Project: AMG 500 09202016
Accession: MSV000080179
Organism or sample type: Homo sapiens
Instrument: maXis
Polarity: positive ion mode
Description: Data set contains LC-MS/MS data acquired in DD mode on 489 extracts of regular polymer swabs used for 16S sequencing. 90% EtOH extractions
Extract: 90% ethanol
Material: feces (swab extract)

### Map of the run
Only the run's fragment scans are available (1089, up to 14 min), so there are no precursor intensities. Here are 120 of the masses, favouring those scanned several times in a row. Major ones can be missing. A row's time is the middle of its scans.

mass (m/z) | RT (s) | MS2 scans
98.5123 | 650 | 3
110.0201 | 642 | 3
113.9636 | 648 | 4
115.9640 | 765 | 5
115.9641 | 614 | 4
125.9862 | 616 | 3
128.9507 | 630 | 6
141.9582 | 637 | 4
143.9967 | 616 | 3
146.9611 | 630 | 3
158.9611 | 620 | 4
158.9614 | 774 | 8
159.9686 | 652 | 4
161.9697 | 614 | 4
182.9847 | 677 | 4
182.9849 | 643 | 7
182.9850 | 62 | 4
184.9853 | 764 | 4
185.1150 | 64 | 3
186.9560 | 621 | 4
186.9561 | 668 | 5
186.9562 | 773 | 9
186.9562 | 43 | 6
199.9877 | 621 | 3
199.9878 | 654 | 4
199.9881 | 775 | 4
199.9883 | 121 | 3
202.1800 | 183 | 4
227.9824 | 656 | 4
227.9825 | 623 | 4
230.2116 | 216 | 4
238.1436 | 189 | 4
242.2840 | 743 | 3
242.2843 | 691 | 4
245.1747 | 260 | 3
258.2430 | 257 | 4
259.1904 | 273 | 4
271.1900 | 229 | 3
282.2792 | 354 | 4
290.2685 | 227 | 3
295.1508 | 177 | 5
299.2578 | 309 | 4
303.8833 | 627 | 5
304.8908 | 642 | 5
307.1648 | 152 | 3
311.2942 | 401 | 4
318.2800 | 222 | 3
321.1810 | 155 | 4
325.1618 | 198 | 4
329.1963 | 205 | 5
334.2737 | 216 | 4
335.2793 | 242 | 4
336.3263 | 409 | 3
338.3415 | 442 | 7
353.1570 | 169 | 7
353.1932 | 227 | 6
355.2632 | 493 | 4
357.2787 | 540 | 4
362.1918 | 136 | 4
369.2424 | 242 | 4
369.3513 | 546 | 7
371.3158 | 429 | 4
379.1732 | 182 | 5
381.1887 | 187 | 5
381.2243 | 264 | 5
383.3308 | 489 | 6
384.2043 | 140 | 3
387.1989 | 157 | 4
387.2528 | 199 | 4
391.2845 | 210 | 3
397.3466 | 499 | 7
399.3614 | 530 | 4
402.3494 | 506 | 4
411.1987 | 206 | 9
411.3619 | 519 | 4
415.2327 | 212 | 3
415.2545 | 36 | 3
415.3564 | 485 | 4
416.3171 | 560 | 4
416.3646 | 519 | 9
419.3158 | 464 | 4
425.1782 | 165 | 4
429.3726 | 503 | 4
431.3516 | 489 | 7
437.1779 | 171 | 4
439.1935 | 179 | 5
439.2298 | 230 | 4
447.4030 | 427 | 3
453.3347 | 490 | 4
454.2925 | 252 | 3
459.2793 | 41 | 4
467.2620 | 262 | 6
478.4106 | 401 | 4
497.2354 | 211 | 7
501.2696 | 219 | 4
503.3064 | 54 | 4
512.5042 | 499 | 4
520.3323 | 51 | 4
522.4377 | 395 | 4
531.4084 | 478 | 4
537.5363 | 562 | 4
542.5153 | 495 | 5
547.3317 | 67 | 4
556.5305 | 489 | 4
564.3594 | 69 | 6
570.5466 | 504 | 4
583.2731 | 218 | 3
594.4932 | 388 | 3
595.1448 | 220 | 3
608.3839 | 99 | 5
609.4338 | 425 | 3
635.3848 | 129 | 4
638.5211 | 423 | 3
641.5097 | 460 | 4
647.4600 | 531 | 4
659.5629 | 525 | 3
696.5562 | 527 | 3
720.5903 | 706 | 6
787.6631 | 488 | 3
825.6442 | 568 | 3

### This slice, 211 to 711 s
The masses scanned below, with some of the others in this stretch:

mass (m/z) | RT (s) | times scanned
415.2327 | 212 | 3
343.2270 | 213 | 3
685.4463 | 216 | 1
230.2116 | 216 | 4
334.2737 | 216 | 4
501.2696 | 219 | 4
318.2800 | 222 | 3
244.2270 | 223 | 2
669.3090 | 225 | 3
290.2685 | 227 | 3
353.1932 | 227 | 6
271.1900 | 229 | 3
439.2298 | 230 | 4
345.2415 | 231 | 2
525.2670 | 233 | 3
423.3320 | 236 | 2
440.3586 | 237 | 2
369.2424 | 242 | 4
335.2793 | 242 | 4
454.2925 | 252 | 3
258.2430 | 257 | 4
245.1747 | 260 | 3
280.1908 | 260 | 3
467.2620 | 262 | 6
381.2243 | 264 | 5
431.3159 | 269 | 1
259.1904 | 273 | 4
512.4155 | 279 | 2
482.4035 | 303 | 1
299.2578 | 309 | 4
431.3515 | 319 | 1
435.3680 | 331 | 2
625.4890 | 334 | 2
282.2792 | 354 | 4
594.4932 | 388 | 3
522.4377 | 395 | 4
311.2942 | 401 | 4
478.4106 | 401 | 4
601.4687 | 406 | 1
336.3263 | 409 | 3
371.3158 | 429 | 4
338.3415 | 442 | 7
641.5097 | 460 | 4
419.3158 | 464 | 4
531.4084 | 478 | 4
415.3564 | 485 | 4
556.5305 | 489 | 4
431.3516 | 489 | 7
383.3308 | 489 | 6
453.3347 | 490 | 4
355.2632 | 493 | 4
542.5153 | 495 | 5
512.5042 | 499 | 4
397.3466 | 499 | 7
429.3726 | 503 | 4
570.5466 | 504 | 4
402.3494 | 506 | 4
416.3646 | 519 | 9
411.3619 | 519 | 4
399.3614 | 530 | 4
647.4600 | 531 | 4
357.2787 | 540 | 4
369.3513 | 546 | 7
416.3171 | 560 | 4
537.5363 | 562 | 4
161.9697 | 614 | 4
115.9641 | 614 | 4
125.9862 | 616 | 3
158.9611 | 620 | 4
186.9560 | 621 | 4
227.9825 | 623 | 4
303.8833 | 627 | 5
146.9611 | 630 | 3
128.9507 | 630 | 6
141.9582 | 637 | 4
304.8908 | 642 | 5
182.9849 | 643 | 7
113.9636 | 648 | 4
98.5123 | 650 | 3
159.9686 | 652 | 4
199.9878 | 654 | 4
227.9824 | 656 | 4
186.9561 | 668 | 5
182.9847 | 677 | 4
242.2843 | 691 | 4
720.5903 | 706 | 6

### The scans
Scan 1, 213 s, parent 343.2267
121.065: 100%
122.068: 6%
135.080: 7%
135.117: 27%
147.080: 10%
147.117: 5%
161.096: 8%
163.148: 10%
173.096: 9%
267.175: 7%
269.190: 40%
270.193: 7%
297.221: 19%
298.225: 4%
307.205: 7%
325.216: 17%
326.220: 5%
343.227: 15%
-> Composition C22H31O3+; not identified further. Likely class: Steroids and steroid derivatives.
Peak assignments: m/z 121.065 C8H9O+ | m/z 135.080 C9H11O+ | m/z 135.117 C10H15+ | m/z 147.080 C10H11O+ | m/z 147.117 C11H15+ | m/z 161.096 C11H13O+ | m/z 163.148 C12H19+ | m/z 173.096 C12H13O+ | m/z 267.175 C19H23O+ | m/z 269.190 C19H25O+ | m/z 297.221 C21H29O+ | m/z 307.205 C22H27O+ | m/z 325.216 C22H29O2+ | m/z 343.227 C22H31O3+ precursor

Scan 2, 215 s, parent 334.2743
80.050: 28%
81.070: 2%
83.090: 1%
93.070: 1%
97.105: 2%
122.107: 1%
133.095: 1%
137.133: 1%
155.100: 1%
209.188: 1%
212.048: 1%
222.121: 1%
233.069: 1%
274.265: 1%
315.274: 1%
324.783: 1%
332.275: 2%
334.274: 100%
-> Composition C21H36NO2+; not identified further.
Peak assignments: m/z 80.050 C5H6N+ | m/z 81.070 C6H9+ | m/z 137.133 C10H17+ | m/z 334.274 C21H36NO2+ precursor

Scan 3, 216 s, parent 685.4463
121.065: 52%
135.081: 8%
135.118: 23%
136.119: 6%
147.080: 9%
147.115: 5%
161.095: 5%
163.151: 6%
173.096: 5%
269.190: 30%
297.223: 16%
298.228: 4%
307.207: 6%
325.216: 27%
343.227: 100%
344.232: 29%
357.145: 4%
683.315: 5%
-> Composition C44H61O6+; not identified further. Likely class: Steroids and steroid derivatives.
Peak assignments: m/z 121.065 C8H9O+ | m/z 135.081 C9H11O+ | m/z 147.080 C10H11O+ | m/z 161.095 C11H13O+ | m/z 173.096 C12H13O+ | m/z 269.190 C19H25O+ | m/z 297.223 C21H29O+ | m/z 307.207 C22H27O+ | m/z 325.216 C22H29O2+ | m/z 343.227 C22H31O3+

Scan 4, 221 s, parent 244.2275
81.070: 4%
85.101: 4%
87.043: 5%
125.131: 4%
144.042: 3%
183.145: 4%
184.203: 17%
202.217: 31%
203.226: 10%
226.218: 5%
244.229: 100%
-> Ion C14H30NO2+, likely [M+H]+ of C14H29NO2; structure open. Likely class: Carboxylic acids and derivatives.
Peak assignments: m/z 81.070 C6H9+ | m/z 85.101 C6H13+ | m/z 87.043 C4H7O2+ | m/z 125.131 C9H17+ | m/z 202.217 C12H28NO+ | m/z 226.218 C14H28NO+ | m/z 244.229 C14H30NO2+ precursor
Structure candidates for C14H29NO2 [M+H]+, most likely first: CCCCCCCCCCN(CCO)C(C)=O (in silico): 0.21 | something else: 0.79

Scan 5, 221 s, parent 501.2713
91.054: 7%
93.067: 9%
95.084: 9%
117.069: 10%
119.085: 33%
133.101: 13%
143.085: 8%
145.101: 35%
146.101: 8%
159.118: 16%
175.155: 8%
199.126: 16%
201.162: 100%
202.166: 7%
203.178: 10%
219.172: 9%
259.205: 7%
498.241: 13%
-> Tentative composition C25H41O10+. A better scan would help confirm this.

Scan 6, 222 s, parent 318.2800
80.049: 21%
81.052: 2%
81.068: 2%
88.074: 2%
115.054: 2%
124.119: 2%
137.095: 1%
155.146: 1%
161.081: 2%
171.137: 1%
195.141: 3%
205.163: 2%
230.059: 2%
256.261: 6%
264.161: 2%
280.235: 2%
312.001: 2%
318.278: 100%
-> Tentative composition C21H36NO+.
Peak assignments: m/z 80.049 C5H6N+ | m/z 115.054 C9H7+ | m/z 137.095 C9H13O+ | m/z 318.278 C21H36NO+ precursor

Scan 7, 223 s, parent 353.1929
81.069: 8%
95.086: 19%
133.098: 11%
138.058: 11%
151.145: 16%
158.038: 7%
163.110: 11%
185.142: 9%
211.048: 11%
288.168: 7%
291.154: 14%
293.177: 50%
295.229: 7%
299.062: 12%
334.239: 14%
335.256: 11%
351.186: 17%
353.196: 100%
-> Tentative composition C17H30NaO6+.

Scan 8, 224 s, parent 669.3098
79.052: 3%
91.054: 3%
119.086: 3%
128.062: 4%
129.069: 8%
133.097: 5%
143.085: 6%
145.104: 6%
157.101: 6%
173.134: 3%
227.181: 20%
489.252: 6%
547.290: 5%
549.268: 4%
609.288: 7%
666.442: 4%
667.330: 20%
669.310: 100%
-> Tentative composition C31H50NaO14+. A better scan would help confirm this.
Peak assignments: m/z 91.054 C7H7+ | m/z 119.086 C9H11+ | m/z 128.062 C10H8+• | m/z 129.069 C10H9+ | m/z 143.085 C11H11+ | m/z 157.101 C12H13+ | m/z 227.181 C17H23+ | m/z 489.252 C20H41O13+ | m/z 609.288 C29H46NaO12+ | m/z 669.310 C31H50NaO14+ precursor

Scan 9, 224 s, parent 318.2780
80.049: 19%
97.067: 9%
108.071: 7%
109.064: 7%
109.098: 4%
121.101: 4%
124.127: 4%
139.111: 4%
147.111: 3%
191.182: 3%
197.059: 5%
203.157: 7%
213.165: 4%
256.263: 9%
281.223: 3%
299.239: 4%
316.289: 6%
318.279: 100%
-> Tentative composition C21H36NO+.

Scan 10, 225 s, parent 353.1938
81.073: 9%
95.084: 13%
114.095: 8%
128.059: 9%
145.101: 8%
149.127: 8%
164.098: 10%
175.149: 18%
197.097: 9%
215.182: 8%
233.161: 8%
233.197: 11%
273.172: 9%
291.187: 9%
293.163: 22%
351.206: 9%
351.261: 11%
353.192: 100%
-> Tentative composition C17H30NaO6+. A better scan would help confirm this.

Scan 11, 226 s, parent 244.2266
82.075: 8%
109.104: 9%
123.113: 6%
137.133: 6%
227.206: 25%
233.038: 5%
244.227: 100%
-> Tentative composition C14H30NO2+.

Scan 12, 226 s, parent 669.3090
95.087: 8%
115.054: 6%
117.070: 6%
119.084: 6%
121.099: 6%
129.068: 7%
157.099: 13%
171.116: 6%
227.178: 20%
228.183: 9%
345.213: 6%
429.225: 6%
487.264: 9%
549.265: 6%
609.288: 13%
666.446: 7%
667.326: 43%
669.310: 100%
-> Tentative composition C31H50NaO14+.
Peak assignments: m/z 95.087 C7H11+ | m/z 115.054 C9H7+ | m/z 117.070 C9H9+ | m/z 171.116 C13H15+ | m/z 429.225 C23H34NaO6+ | m/z 487.264 C26H40NaO7+ | m/z 549.265 C27H42NaO10+ | m/z 609.288 C29H46NaO12+ | m/z 669.310 C31H50NaO14+ precursor

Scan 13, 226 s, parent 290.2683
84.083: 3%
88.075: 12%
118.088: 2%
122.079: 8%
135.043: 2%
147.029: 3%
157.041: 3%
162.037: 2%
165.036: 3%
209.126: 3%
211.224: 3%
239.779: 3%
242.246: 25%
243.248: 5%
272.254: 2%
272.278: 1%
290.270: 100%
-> Composition C16H36NO3+; not identified further. A better scan would help confirm this.

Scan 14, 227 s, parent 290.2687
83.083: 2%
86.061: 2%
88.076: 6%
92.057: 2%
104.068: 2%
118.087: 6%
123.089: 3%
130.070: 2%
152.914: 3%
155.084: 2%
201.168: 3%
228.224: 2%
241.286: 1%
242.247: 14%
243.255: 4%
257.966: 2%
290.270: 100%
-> Tentative composition C16H36NO3+.
Peak assignments: m/z 86.061 C4H8NO+ | m/z 88.076 C4H10NO+ | m/z 118.087 C5H12NO2+ | m/z 242.247 C15H32NO+ | m/z 290.270 C16H36NO3+ precursor

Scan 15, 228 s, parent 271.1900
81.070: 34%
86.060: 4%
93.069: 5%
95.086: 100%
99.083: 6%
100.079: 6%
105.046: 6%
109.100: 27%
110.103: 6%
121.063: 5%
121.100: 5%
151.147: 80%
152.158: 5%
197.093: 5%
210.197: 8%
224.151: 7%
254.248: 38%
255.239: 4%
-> Ion C15H27O4+, likely [M+H]+ of C15H26O4; structure open. A better scan would help confirm this.
Peak assignments: m/z 81.070 C6H9+ | m/z 93.069 C7H9+ | m/z 95.086 C7H11+ | m/z 109.100 C8H13+ | m/z 151.147 C11H19+

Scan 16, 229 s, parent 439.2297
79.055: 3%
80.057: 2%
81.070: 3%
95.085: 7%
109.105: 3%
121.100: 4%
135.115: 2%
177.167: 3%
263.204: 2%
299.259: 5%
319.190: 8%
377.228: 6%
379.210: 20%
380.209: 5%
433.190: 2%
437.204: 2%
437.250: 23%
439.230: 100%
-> Tentative composition C21H36NaO8+. A better scan would help confirm this.
Peak assignments: m/z 81.070 C6H9+ | m/z 95.085 C7H11+ | m/z 121.100 C9H13+ | m/z 299.259 C18H35O3+ | m/z 377.228 C20H34NaO5+ | m/z 439.230 C21H36NaO8+ precursor

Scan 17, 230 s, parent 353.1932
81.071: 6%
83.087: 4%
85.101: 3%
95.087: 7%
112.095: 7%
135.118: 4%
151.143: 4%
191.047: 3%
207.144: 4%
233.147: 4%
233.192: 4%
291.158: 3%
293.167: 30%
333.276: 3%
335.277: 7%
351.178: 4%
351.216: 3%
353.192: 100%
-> Tentative composition C17H30NaO6+.

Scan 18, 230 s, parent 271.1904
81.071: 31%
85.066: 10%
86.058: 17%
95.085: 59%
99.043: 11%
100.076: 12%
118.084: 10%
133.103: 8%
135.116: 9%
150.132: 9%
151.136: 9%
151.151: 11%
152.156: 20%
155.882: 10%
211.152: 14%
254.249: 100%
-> Composition C15H27O4+; not identified further. A better scan would help confirm this. Some main peaks are unassigned, so the spectrum may be mixed.

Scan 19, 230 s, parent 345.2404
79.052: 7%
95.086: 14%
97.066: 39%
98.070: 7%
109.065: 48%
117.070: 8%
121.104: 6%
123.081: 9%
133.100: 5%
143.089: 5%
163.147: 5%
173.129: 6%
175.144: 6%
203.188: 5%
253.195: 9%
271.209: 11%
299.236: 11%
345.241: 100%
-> Composition C22H33O3+; not identified further. Likely class: Steroids and steroid derivatives.
Peak assignments: m/z 95.086 C7H11+ | m/z 97.066 C6H9O+ | m/z 109.065 C7H9O+ | m/z 117.070 C9H9+ | m/z 123.081 C8H11O+ | m/z 253.195 C19H25+ | m/z 299.236 C21H31O+ | m/z 345.241 C22H33O3+ precursor

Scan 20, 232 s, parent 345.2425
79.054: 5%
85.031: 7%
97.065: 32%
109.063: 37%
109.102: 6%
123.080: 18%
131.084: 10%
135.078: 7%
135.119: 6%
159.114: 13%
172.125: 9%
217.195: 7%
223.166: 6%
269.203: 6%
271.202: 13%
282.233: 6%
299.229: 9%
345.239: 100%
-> Low-mass fragments fit 109.102 C8H13+, 79.054 C6H7+.

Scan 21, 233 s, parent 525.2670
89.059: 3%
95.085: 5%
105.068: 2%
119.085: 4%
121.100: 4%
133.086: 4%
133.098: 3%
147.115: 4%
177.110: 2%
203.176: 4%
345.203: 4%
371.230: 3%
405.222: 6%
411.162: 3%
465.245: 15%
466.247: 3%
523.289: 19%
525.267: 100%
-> Tentative composition C25H42NaO10+. A better scan would help confirm this.
Peak assignments: m/z 89.059 C4H9O2+ | m/z 95.085 C7H11+ | m/z 119.085 C9H11+ | m/z 121.100 C9H13+ | m/z 133.086 C6H13O3+ | m/z 345.203 C19H30NaO4+ | m/z 411.162 C18H28NaO9+ | m/z 465.245 C23H38NaO8+ | m/z 525.267 C25H42NaO10+ precursor

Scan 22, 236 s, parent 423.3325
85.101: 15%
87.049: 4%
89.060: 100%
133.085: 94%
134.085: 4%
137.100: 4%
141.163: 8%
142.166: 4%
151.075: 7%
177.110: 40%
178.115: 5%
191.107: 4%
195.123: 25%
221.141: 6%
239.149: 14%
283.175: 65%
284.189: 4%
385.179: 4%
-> Tentatively CCCCCCCCCCOCCOCCOCCOCCOCCOCCO or a related isomer (C22H46O7, [M+H]+). Likely class: Organooxygen compounds.
Peak assignments: m/z 85.101 C6H13+ | m/z 89.060 C4H9O2+ | m/z 133.085 C6H13O3+ | m/z 141.163 C10H21+ | m/z 151.075 C9H11O2+ | m/z 195.123 C8H19O5+ | m/z 239.149 C10H23O6+ | m/z 283.175 C12H27O7+

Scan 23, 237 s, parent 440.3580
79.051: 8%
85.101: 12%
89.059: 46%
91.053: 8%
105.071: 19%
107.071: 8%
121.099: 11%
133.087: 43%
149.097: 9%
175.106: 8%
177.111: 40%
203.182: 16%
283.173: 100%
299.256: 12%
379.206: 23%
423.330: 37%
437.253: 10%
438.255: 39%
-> Elutes with scan 22, and together they fit one molecule, C22H46O7, as [M+H]+ there and [M+NH4]+ here. So this ion is probably C22H50NO7+.
Peak assignments: m/z 85.101 C6H13+ | m/z 89.059 C4H9O2+ | m/z 105.071 C8H9+ | m/z 133.087 C6H13O3+ | m/z 149.097 C10H13O+ | m/z 177.111 C8H17O4+ | m/z 283.173 C12H27O7+ | m/z 423.330 C22H47O7+
Structure candidates for C22H46O7 [M+NH4]+, most likely first: CCCCCCCCCCOCCOCCOCCOCCOCCOCCO: 0.20 | CCCCCCCC(C)COCCOCCOCCOCCOCCOCCO: 0.04 | something else: 0.76

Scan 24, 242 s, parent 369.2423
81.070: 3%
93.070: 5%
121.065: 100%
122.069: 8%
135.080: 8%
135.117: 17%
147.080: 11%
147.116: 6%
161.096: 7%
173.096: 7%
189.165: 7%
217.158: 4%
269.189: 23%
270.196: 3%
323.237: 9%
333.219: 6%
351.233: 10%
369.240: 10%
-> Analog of testolactone (CC12CCC3C(CC=C4CC(=O)C=CC43C)C1CCC(=O)O2); mass difference +68.0626, +C5H8. So [M+H]+ of C24H32O3. The scaffold is a hypothesis.
Peak assignments: m/z 81.070 C6H9+ | m/z 93.070 C7H9+ | m/z 121.065 C8H9O+ | m/z 135.080 C9H11O+ | m/z 147.080 C10H11O+ | m/z 147.116 C11H15+ | m/z 161.096 C11H13O+ | m/z 173.096 C12H13O+ | m/z 189.165 C14H21+ | m/z 217.158 C15H21O+ | m/z 269.189 C19H25O+ | m/z 333.219 C24H29O+ | m/z 351.233 C24H31O2+ | m/z 369.240 C24H33O3+ precursor

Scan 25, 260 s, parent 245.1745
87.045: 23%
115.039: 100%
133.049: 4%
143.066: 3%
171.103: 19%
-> Ion C13H25O4+, likely [M+H]+ of C13H24O4; structure open. Likely class: Fatty Acyls.
Peak assignments: m/z 87.045 C4H7O2+ | m/z 115.039 C5H7O3+ | m/z 133.049 C5H9O4+ | m/z 171.103 C9H15O3+
Structure candidates for C13H24O4 [M+H]+, most likely first: dibutyl pentanedioate, CCCCOC(=O)CCCC(=O)OCCCC: 0.11 | bis(2-methylpropyl) pentanedioate, CC(C)COC(=O)CCCC(=O)OCC(C)C: 0.09 | dibutyl 2-methylbutanedioate, CCCCOC(=O)CC(C)C(=O)OCCCC: 0.06 | something else: 0.74

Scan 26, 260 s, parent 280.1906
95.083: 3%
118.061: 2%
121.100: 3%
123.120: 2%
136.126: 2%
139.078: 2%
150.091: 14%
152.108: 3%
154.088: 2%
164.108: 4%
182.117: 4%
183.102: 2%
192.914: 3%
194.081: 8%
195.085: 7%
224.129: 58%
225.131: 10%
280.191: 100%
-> Ion C16H26NO3+, likely [M+H]+ of C16H25NO3; structure open.
Peak assignments: m/z 121.100 C9H13+ | m/z 150.091 C9H12NO+ | m/z 164.108 C10H14NO+ | m/z 182.117 C10H16NO2+ | m/z 194.081 C10H12NO3+ | m/z 224.129 C12H18NO3+ | m/z 280.191 C16H26NO3+ precursor

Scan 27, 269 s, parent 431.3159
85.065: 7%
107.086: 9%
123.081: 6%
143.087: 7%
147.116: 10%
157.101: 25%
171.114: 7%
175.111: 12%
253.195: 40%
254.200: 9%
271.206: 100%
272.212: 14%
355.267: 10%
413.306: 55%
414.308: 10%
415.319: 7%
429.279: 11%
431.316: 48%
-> Ion C27H43O4+, likely [M+H]+ of C27H42O4; structure open. Likely class: Steroids and steroid derivatives.
Peak assignments: m/z 85.065 C5H9O+ | m/z 107.086 C8H11+ | m/z 123.081 C8H11O+ | m/z 147.116 C11H15+ | m/z 157.101 C12H13+ | m/z 175.111 C12H15O+ | m/z 253.195 C19H25+ | m/z 271.206 C19H27O+ | m/z 413.306 C27H41O3+ | m/z 431.316 C27H43O4+ precursor

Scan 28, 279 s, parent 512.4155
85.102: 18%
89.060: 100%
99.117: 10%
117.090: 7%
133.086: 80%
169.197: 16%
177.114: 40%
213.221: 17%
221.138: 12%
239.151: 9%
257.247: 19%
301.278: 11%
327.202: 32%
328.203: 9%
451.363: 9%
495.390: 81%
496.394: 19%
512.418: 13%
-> Composition C26H58NO8+; not identified further. Likely class: Organooxygen compounds.
Peak assignments: m/z 85.102 C6H13+ | m/z 89.060 C4H9O2+ | m/z 99.117 C7H15+ | m/z 117.090 C6H13O2+ | m/z 133.086 C6H13O3+ | m/z 177.114 C11H15NO+• | m/z 213.221 C14H29O+ | m/z 221.138 C10H21O5+ | m/z 257.247 C16H33O2+ | m/z 327.202 C14H31O8+ | m/z 451.363 C24H51O7+ | m/z 495.390 C26H55O8+ | m/z 512.418 C26H58NO8+ precursor

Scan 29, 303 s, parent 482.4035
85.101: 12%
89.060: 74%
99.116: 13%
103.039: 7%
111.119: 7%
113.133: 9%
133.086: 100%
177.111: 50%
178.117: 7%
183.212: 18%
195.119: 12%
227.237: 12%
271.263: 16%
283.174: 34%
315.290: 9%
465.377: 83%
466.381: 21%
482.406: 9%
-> Ion C25H56NO7+, likely [M+NH4]+ of C25H52O7; structure open. Likely class: Organooxygen compounds.
Peak assignments: m/z 85.101 C6H13+ | m/z 99.116 C7H15+ | m/z 103.039 C4H7O3+ | m/z 113.133 C8H17+ | m/z 183.212 C13H27+ | m/z 227.237 C15H31O+ | m/z 283.174 C12H27O7+ | m/z 465.377 C25H53O7+ | m/z 482.406 C25H56NO7+ precursor

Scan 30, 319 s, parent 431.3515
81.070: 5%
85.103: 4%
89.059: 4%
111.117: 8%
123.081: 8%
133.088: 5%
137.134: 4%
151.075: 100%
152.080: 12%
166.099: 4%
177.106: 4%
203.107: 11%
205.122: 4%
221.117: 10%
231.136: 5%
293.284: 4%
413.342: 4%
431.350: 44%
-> Composition C28H47O3+; not identified further. Likely class: Prenol lipids.
Peak assignments: m/z 81.070 C6H9+ | m/z 111.117 C8H15+ | m/z 123.081 C8H11O+ | m/z 151.075 C9H11O2+ | m/z 203.107 C13H15O2+ | m/z 221.117 C13H17O3+ | m/z 431.350 C28H47O3+ precursor

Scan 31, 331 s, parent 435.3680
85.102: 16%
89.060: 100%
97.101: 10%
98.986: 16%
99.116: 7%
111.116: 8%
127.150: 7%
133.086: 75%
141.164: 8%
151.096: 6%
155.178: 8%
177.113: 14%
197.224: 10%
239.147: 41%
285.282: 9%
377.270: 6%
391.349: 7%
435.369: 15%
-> Ion C24H51O6+, likely [M+H]+ of C24H50O6; structure open. Likely class: Organooxygen compounds.
Peak assignments: m/z 85.102 C6H13+ | m/z 97.101 C7H13+ | m/z 99.116 C7H15+ | m/z 111.116 C8H15+ | m/z 141.164 C10H21+ | m/z 151.096 C6H15O4+ | m/z 435.369 C24H51O6+ precursor
Structure candidates for C24H50O6 [M+H]+, most likely first: CCCCCCCCCCCCCCOCCOCCOCCOCCOCCO: 0.47 | something else: 0.53

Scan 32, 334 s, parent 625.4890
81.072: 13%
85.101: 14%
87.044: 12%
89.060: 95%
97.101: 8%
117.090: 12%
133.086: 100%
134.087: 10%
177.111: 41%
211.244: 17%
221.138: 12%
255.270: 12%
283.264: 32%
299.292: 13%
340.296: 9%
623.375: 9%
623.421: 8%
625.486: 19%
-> Ion C33H69O10+, likely [M+H]+ of C33H68O10; structure open. Likely class: Organooxygen compounds.
Peak assignments: m/z 85.101 C6H13+ | m/z 87.044 C4H7O2+ | m/z 89.060 C4H9O2+ | m/z 97.101 C7H13+ | m/z 133.086 C6H13O3+ | m/z 177.111 C8H17O4+ | m/z 221.138 C10H21O5+ | m/z 255.270 C17H35O+ | m/z 283.264 C18H35O2+ | m/z 299.292 C19H39O2+ | m/z 625.486 C33H69O10+ precursor
Structure candidates for C33H68O10 [M+H]+, most likely first: CCCCCCCCCCCCCCCOCCOCCOCCOCCOCCOCCOCCOCCOCCO: 0.37 | something else: 0.63

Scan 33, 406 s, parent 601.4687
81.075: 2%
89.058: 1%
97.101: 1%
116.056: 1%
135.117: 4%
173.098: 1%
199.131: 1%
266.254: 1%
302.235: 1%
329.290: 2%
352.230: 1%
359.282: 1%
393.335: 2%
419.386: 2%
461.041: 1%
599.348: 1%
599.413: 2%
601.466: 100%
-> Low-mass fragments fit 135.117 C10H15+, 97.101 C7H13+.

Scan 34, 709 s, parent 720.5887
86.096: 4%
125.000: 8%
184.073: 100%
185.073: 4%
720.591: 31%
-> [M+H]+ of PC O-32:0, C40H82NO7P (rule-based lipid annotation).
Peak assignments: m/z 125.000 C2H6O4P+ | m/z 184.073 C5H15NO4P+ | m/z 720.591 C40H83NO7P+ precursor

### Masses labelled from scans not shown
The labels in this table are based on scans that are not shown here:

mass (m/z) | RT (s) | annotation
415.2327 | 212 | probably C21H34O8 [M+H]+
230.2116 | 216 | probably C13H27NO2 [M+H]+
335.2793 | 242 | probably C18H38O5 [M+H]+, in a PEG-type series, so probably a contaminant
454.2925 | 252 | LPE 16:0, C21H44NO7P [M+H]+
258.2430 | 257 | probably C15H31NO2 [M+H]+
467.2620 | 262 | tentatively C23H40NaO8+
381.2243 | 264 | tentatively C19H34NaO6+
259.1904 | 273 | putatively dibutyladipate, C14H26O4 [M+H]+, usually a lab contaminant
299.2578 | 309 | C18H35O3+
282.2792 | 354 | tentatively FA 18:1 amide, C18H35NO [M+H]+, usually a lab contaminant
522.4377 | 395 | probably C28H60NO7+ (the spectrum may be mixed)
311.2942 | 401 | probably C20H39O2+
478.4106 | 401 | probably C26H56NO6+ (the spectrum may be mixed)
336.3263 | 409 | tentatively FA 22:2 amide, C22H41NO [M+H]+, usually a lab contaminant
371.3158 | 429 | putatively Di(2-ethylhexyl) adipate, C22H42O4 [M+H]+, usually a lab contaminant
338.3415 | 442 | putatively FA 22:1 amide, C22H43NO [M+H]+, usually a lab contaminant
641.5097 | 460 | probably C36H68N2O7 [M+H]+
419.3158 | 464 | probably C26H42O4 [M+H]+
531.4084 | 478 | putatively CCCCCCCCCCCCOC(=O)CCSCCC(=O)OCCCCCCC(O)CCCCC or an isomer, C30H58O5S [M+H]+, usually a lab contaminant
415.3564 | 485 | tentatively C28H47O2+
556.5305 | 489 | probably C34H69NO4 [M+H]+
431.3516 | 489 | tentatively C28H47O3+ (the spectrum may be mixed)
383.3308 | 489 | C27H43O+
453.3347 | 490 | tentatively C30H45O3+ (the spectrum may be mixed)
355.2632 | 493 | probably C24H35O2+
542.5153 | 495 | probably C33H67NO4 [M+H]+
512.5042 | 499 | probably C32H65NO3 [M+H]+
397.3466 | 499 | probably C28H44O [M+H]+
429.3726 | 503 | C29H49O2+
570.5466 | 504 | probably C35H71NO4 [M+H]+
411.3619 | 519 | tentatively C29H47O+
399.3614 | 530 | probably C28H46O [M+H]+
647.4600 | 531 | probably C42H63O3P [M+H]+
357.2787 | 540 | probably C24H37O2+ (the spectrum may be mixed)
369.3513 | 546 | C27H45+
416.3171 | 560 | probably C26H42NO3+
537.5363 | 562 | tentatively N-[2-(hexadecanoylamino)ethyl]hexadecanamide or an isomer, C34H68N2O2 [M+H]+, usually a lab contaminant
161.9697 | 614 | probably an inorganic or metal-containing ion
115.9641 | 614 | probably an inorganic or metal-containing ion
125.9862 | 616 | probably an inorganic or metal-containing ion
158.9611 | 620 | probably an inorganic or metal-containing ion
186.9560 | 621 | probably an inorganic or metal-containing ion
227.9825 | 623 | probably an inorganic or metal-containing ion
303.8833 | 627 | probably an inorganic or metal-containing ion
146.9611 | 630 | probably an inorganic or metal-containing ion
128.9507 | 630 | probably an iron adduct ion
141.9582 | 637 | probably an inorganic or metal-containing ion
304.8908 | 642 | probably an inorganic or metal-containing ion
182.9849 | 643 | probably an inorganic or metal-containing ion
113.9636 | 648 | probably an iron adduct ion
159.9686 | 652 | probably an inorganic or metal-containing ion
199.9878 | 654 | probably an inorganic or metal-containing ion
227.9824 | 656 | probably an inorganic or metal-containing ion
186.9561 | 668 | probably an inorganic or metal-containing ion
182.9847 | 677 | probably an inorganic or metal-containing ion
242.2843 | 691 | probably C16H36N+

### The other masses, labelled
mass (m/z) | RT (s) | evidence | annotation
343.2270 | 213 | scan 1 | C22H31O3+
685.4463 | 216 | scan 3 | C44H61O6+
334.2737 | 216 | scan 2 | C21H36NO2+
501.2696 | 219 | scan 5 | tentatively C25H41O10+
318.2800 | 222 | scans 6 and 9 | tentatively C21H36NO+
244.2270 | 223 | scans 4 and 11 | probably C14H29NO2 [M+H]+
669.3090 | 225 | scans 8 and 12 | tentatively C31H50NaO14+
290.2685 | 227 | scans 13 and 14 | probably C16H36NO3+
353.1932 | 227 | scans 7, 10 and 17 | tentatively C17H30NaO6+
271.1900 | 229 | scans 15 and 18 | probably C15H26O4 [M+H]+
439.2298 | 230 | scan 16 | tentatively C21H36NaO8+
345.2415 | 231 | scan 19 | C22H33O3+
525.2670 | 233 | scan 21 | tentatively C25H42NaO10+
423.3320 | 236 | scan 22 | tentatively CCCCCCCCCCOCCOCCOCCOCCOCCOCCO or an isomer, C22H46O7 [M+H]+, usually a lab contaminant
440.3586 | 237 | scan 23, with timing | probably [M+NH4]+ of the molecule that gives 423.3320 (tentatively CCCCCCCCCCOCCOCCOCCOCCOCCOCCO or an isomer), usually a lab contaminant
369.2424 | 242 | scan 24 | probably C24H32O3 [M+H]+
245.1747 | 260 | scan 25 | probably C13H24O4 [M+H]+
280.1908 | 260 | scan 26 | probably C16H25NO3 [M+H]+
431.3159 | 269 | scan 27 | probably C27H42O4 [M+H]+
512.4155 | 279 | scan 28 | C26H58NO8+
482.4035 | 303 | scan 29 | probably C25H52O7 [M+NH4]+
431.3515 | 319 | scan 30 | C28H47O3+
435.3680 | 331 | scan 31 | probably C24H50O6 [M+H]+
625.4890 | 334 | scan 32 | probably C33H68O10 [M+H]+
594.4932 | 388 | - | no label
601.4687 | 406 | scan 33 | no label
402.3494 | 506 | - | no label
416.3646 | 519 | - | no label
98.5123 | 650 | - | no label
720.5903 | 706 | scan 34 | PC O-32:0, C40H82NO7P [M+H]+

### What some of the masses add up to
- At 236 s, 2 masses probably come from one molecule, tentatively CCCCCCCCCCOCCOCCOCCOCCOCCOCCO or an isomer (C22H46O7), usually a lab contaminant: 423.3320 [M+H]+ and 440.3586 [M+NH4]+.